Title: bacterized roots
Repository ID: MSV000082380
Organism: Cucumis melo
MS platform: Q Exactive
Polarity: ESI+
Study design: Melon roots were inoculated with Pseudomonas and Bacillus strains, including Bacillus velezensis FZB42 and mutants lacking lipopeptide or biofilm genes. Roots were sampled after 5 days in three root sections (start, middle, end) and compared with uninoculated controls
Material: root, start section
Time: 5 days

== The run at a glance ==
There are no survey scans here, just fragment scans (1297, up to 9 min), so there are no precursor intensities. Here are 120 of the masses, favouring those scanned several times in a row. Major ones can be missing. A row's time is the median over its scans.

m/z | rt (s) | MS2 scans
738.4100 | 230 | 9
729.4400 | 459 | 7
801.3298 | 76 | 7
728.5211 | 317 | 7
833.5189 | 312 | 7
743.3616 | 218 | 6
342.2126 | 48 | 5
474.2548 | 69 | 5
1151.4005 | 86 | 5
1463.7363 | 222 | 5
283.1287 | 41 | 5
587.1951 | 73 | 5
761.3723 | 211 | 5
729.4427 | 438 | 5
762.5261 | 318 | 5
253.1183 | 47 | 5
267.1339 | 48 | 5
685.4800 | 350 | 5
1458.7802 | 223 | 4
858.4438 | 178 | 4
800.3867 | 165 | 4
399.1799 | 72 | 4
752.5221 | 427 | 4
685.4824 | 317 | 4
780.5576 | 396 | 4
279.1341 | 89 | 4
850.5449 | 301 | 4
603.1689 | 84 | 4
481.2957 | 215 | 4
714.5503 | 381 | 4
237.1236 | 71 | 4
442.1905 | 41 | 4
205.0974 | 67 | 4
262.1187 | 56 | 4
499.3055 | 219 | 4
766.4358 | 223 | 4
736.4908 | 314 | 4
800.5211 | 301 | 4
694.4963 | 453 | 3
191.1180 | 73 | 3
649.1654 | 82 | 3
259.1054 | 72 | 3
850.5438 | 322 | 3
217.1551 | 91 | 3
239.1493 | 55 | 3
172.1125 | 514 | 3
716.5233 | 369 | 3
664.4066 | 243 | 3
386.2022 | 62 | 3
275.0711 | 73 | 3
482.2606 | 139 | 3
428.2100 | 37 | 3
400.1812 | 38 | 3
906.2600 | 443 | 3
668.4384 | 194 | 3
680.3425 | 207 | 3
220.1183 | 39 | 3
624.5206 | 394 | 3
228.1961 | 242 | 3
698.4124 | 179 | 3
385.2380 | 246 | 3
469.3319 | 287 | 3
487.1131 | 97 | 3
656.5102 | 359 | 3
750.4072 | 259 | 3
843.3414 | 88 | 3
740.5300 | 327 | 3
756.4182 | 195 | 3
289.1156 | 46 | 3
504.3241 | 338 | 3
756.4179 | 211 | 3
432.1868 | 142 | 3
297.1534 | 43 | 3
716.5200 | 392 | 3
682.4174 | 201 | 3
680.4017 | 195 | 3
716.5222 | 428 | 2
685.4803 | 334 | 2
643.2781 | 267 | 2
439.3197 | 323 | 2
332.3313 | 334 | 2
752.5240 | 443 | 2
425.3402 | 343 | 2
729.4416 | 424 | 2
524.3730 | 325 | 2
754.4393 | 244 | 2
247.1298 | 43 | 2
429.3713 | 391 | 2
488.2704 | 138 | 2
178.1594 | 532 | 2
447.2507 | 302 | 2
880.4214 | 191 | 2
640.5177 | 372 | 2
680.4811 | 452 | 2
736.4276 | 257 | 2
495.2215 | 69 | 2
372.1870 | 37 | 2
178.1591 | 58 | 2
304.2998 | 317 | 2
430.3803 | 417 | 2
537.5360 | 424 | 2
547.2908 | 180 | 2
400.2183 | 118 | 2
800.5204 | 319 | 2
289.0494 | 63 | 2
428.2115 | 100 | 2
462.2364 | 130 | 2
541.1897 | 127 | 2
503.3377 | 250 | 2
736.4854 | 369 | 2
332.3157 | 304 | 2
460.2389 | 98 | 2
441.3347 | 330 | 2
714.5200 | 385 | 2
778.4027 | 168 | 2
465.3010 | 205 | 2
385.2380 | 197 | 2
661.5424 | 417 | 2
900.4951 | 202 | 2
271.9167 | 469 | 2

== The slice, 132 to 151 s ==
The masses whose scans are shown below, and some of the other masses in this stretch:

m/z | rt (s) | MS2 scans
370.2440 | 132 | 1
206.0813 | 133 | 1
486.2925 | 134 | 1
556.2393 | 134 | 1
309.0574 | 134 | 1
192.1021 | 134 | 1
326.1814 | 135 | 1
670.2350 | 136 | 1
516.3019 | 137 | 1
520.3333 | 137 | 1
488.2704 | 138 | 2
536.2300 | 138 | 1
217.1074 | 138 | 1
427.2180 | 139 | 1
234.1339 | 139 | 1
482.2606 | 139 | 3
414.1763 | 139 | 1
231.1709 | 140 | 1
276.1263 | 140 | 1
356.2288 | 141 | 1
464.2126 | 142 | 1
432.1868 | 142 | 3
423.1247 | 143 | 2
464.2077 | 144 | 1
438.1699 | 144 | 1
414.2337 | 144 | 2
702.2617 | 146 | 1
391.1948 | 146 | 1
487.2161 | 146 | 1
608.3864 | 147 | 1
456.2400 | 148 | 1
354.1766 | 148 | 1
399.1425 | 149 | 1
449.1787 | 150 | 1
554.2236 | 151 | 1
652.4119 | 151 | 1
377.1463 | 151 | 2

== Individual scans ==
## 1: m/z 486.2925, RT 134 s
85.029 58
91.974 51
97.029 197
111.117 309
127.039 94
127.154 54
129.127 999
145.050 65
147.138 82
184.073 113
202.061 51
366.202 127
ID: Likely formula C21H40O11 ([M+NH4]+, ion C21H44NO11+). Estimated probability 0.86.
Peak assignments:
- 147.138: C8H19O2+
- 145.050: C6H9O4+
- 129.127: C8H17O+
- 127.039: C6H7O3+
- 111.117: C8H15+
- 97.029: C5H5O2+
- 85.029: C4H5O2+

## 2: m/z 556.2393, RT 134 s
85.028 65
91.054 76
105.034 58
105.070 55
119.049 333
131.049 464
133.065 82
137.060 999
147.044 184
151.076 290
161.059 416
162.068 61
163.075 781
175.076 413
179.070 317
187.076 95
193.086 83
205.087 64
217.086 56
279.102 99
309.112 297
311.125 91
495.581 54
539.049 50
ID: Tentatively COc1cc(C(OC2OC(CO)C(O)C(O)C2O)C(CO)Oc2ccc(C=CCO)cc2OC)ccc1O or a related isomer (C26H34O12, [M+NH4]+). Estimated probability 0.53.
Peak assignments:
- 279.102: C18H15O3+
- 217.086: C13H13O3+
- 205.087: C12H13O3+
- 193.086: C11H13O3+
- 187.076: C12H11O2+
- 179.070: C10H11O3+
- 175.076: C11H11O2+
- 163.075: C10H11O2+
- 161.059: C10H9O2+
- 151.076: C9H11O2+
- 147.044: C9H7O2+
- 137.060: C8H9O2+
- 133.065: C9H9O+
- 131.049: C9H7O+
- 119.049: C8H7O+
- 105.070: C8H9+
- 105.034: C7H5O+
- 91.054: C7H7+
- 85.028: C4H5O2+

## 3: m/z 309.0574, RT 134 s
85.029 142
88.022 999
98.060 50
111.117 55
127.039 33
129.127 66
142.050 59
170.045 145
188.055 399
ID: Candidate ion formulas, none certain: C10H17N2O5S2+ 0.71. If right, neutral C10H16N2O5S2, [M+H]+. Assuming C10H17N2O5S2+: assigned product ions: 170.045 C7H8NO4+, 142.050 C6H8NO3+, 129.127 C8H17O+, 111.117 C8H15+, 98.060 C5H8NO+, 88.022 C3H6NS+, 85.029 C4H5O2+.

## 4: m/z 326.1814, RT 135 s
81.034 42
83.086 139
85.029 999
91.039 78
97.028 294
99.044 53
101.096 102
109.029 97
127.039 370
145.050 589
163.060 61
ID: Likely formula C13H24O8 ([M+NH4]+, ion C13H28NO8+). Estimated probability 0.98. Class: Fatty Acyls.
Peak assignments:
- 163.060: C6H11O5+ (loss of C7H17NO3)
- 145.050: C6H9O4+
- 127.039: C6H7O3+
- 109.029: C6H5O2+
- 101.096: C6H13O+
- 99.044: C5H7O2+
- 97.028: C5H5O2+
- 91.039: C3H7O3+
- 85.029: C4H5O2+
- 83.086: C6H11+
- 81.034: C5H5O+

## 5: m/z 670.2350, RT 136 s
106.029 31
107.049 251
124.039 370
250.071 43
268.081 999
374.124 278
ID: Tentative composition C30H40NO16+. Estimated probability 0.50.
Peak assignments:
- 374.124: C19H20NO7+
- 268.081: C12H14NO6+
- 250.071: C12H12NO5+
- 124.039: C6H6NO2+
- 107.049: C7H7O+

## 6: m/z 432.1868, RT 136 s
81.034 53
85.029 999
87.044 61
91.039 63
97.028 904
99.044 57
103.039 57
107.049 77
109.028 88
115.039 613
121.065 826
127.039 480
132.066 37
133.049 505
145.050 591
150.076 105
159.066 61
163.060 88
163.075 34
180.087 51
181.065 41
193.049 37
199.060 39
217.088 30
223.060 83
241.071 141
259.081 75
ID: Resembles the [M+NH4]+ spectrum of Phenylethyl primeveroside (OC1COC(OCC2OC(OCCc3ccccc3)C(O)C(O)C2O)C(O)C1O, m/z 434.2021); the precursor differs by -H2. Formula C19H26O10, [M+NH4]+. The formula is firmer than the structure.
Peak assignments:
- 259.081: C11H15O7+ (loss of C8H15NO3)
- 241.071: C11H13O6+ (loss of C8H17NO4)
- 223.060: C11H11O5+
- 180.087: C6H14NO5+
- 163.060: C6H11O5+
- 150.076: C5H12NO4+
- 145.050: C6H9O4+
- 133.049: C5H9O4+
- 132.066: C5H10NO3+
- 127.039: C6H7O3+
- 115.039: C5H7O3+
- 109.028: C6H5O2+
- 103.039: C4H7O3+
- 99.044: C5H7O2+
- 97.028: C5H5O2+
- 87.044: C4H7O2+
- 85.029: C4H5O2+
- 81.034: C5H5O+

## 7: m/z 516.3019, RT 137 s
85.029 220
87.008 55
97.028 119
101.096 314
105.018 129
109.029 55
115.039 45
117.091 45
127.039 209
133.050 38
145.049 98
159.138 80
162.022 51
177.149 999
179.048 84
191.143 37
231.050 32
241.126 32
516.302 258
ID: Likely formula C22H42O12 ([M+NH4]+, ion C22H46NO12+). Estimated probability 0.86.
Peak assignments:
- 516.302: C22H46NO12+ precursor
- 179.048: C13H7O+
- 177.149: C9H21O3+
- 159.138: C9H19O2+
- 145.049: C6H9O4+
- 127.039: C6H7O3+
- 117.091: C6H13O2+
- 115.039: C5H7O3+
- 109.029: C6H5O2+
- 105.018: C3H5O4+
- 101.096: C6H13O+
- 97.028: C5H5O2+
- 87.008: C3H3O3+
- 85.029: C4H5O2+

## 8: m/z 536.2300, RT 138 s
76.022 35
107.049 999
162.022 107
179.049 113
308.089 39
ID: Tentative composition C22H38N3O10S+. This scan alone may not settle the call. Estimated probability 0.71.
Peak assignments:
- 162.022: C5H8NO3S+
- 107.049: C7H7O+

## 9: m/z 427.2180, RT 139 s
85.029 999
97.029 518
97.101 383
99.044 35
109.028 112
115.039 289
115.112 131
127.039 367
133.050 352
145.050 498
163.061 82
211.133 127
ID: Likely formula C18H34O11 ([M+H]+, ion C18H35O11+). Estimated probability 0.97. Class: Fatty Acyls.
Peak assignments:
- 211.133: C12H19O3+
- 163.061: C6H11O5+
- 145.050: C6H9O4+
- 133.050: C5H9O4+
- 127.039: C6H7O3+
- 115.112: C7H15O+
- 115.039: C5H7O3+
- 109.028: C6H5O2+
- 97.101: C7H13+
- 97.029: C5H5O2+
- 85.029: C4H5O2+

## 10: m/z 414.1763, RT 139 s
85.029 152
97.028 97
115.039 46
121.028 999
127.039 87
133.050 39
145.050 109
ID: Ion formula C19H28NO9+; adduct and structure open. Estimated probability 0.92.
Peak assignments:
- 145.050: C6H9O4+
- 127.039: C6H7O3+
- 121.028: C7H5O2+
- 115.039: C5H7O3+
- 97.028: C5H5O2+
- 85.029: C4H5O2+

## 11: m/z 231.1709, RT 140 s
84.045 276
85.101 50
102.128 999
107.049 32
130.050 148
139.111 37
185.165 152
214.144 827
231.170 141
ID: Tentatively 2-amino-5-(hexylamino)-5-oxopentanoic acid, CCCCCCNC(=O)CCC(N)C(=O)O (C11H22N2O3, [M+H]+). Estimated probability 0.56. Class: Carboxylic acids and derivatives.
Peak assignments:
- 231.170: C11H23N2O3+ precursor
- 214.144: C11H20NO3+ (loss of NH3)
- 185.165: C10H21N2O+ (loss of CH2O2)
- 130.050: C5H8NO3+ (loss of C6H15N)
- 102.128: C6H16N+ (loss of C5H7NO3)
- 85.101: C6H13+ (loss of C5H10N2O3)
- 84.045: C4H6NO+ (loss of C7H17NO2)
Ranked candidates for C11H22N2O3 [M+H]+:
- 2-amino-5-(hexylamino)-5-oxopentanoic acid, CCCCCCNC(=O)CCC(N)C(=O)O: 0.56
- none of these: 0.44

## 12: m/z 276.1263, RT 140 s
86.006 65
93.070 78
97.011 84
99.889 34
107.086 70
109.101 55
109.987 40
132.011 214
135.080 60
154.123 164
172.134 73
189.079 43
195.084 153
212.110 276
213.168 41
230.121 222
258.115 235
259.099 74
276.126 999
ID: Ion formula C12H22NO4S+; adduct and structure open. Estimated probability 1.00. Class: Carboxylic acids and derivatives.
Peak assignments:
- 276.126: C12H22NO4S+ precursor
- 258.115: C12H20NO3S+ (loss of H2O)
- 230.121: C11H20NO2S+ (loss of CH2O2)
- 212.110: C11H18NOS+ (loss of CH2O2 + H2O)
- 195.084: C11H15OS+
- 172.134: C9H18NO2+ (loss of C3H4O2S)
- 154.123: C9H16NO+ (loss of C3H6O3S)
- 135.080: C9H11O+
- 132.011: C4H6NO2S+ (loss of C8H16O2)
- 109.987: C4NO3+
- 109.101: C8H13+ (loss of C4H9NO4S)
- 107.086: C8H11+ (loss of C4H11NO4S)
- 97.011: C5H5S+ (loss of C7H17NO4)
- 93.070: C7H9+ (loss of C5H13NO4S)
- 86.006: C3H4NS+ (loss of C9H18O4)

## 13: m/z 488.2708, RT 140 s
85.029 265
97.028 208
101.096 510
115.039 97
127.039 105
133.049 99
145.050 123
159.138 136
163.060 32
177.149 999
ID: Tentative composition C20H42NO12+. Estimated probability 0.70.
Peak assignments:
- 177.149: C9H21O3+
- 159.138: C9H19O2+
- 145.050: C6H9O4+
- 133.049: C5H9O4+
- 127.039: C6H7O3+
- 115.039: C5H7O3+
- 101.096: C6H13O+
- 97.028: C5H5O2+
- 85.029: C4H5O2+

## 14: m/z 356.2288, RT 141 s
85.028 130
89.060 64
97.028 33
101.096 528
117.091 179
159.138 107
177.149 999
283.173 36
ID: Likely formula C15H30O8 ([M+NH4]+, ion C15H34NO8+). Estimated probability 0.72.
Peak assignments:
- 177.149: C9H21O3+ (loss of C6H13NO5)
- 159.138: C9H19O2+ (loss of C6H15NO6)
- 117.091: C6H13O2+
- 101.096: C6H13O+
- 89.060: C4H9O2+
- 85.028: C4H5O2+

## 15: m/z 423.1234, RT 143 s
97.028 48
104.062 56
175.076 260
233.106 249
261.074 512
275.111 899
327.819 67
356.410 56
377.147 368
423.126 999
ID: Fragments with one fitting formula: 97.028 C5H5O2+. Candidate ion formulas, none certain: C19H23N2O7S+ 0.23.

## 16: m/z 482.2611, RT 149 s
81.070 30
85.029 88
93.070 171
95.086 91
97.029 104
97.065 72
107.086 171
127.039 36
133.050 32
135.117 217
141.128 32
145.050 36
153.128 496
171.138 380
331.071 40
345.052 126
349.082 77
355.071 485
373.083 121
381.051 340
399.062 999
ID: Tentative composition C21H40NO11+. This scan alone may not settle the call. Much of the strong signal is not assigned to this ion.

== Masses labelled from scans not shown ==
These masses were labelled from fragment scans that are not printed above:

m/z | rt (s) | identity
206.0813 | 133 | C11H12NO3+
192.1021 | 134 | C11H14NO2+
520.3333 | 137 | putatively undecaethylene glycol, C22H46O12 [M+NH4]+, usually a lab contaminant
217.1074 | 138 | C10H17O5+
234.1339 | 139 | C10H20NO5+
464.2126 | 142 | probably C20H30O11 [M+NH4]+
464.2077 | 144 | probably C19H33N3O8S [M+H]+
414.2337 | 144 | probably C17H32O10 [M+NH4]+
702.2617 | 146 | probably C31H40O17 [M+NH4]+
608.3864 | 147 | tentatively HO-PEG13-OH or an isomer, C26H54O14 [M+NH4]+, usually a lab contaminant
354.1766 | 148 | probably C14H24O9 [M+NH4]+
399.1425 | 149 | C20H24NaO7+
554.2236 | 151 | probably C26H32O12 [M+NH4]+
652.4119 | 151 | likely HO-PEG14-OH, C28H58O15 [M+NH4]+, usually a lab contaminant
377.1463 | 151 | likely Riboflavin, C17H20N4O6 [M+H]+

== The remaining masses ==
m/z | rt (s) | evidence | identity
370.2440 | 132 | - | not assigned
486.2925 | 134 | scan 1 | probably C21H40O11 [M+NH4]+
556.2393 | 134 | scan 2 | tentatively COc1cc(C(OC2OC(CO)C(O)C(O)C2O)C(CO)Oc2ccc(C=CCO)cc2OC)ccc1O or an isomer, C26H34O12 [M+NH4]+
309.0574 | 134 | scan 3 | not assigned
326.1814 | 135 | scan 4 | probably C13H24O8 [M+NH4]+
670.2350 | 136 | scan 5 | tentatively C30H40NO16+
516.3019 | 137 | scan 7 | probably C22H42O12 [M+NH4]+
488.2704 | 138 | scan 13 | tentatively C20H42NO12+
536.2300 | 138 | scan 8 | tentatively C22H38N3O10S+
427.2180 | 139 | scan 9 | probably C18H34O11 [M+H]+
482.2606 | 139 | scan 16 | tentatively C21H40NO11+ (the spectrum may be mixed)
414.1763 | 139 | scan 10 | C19H28NO9+
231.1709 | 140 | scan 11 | tentatively 2-amino-5-(hexylamino)-5-oxopentanoic acid, C11H22N2O3 [M+H]+
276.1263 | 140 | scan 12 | C12H22NO4S+
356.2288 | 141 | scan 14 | probably C15H30O8 [M+NH4]+
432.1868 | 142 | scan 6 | probably C19H26O10 [M+NH4]+
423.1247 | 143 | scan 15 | not assigned
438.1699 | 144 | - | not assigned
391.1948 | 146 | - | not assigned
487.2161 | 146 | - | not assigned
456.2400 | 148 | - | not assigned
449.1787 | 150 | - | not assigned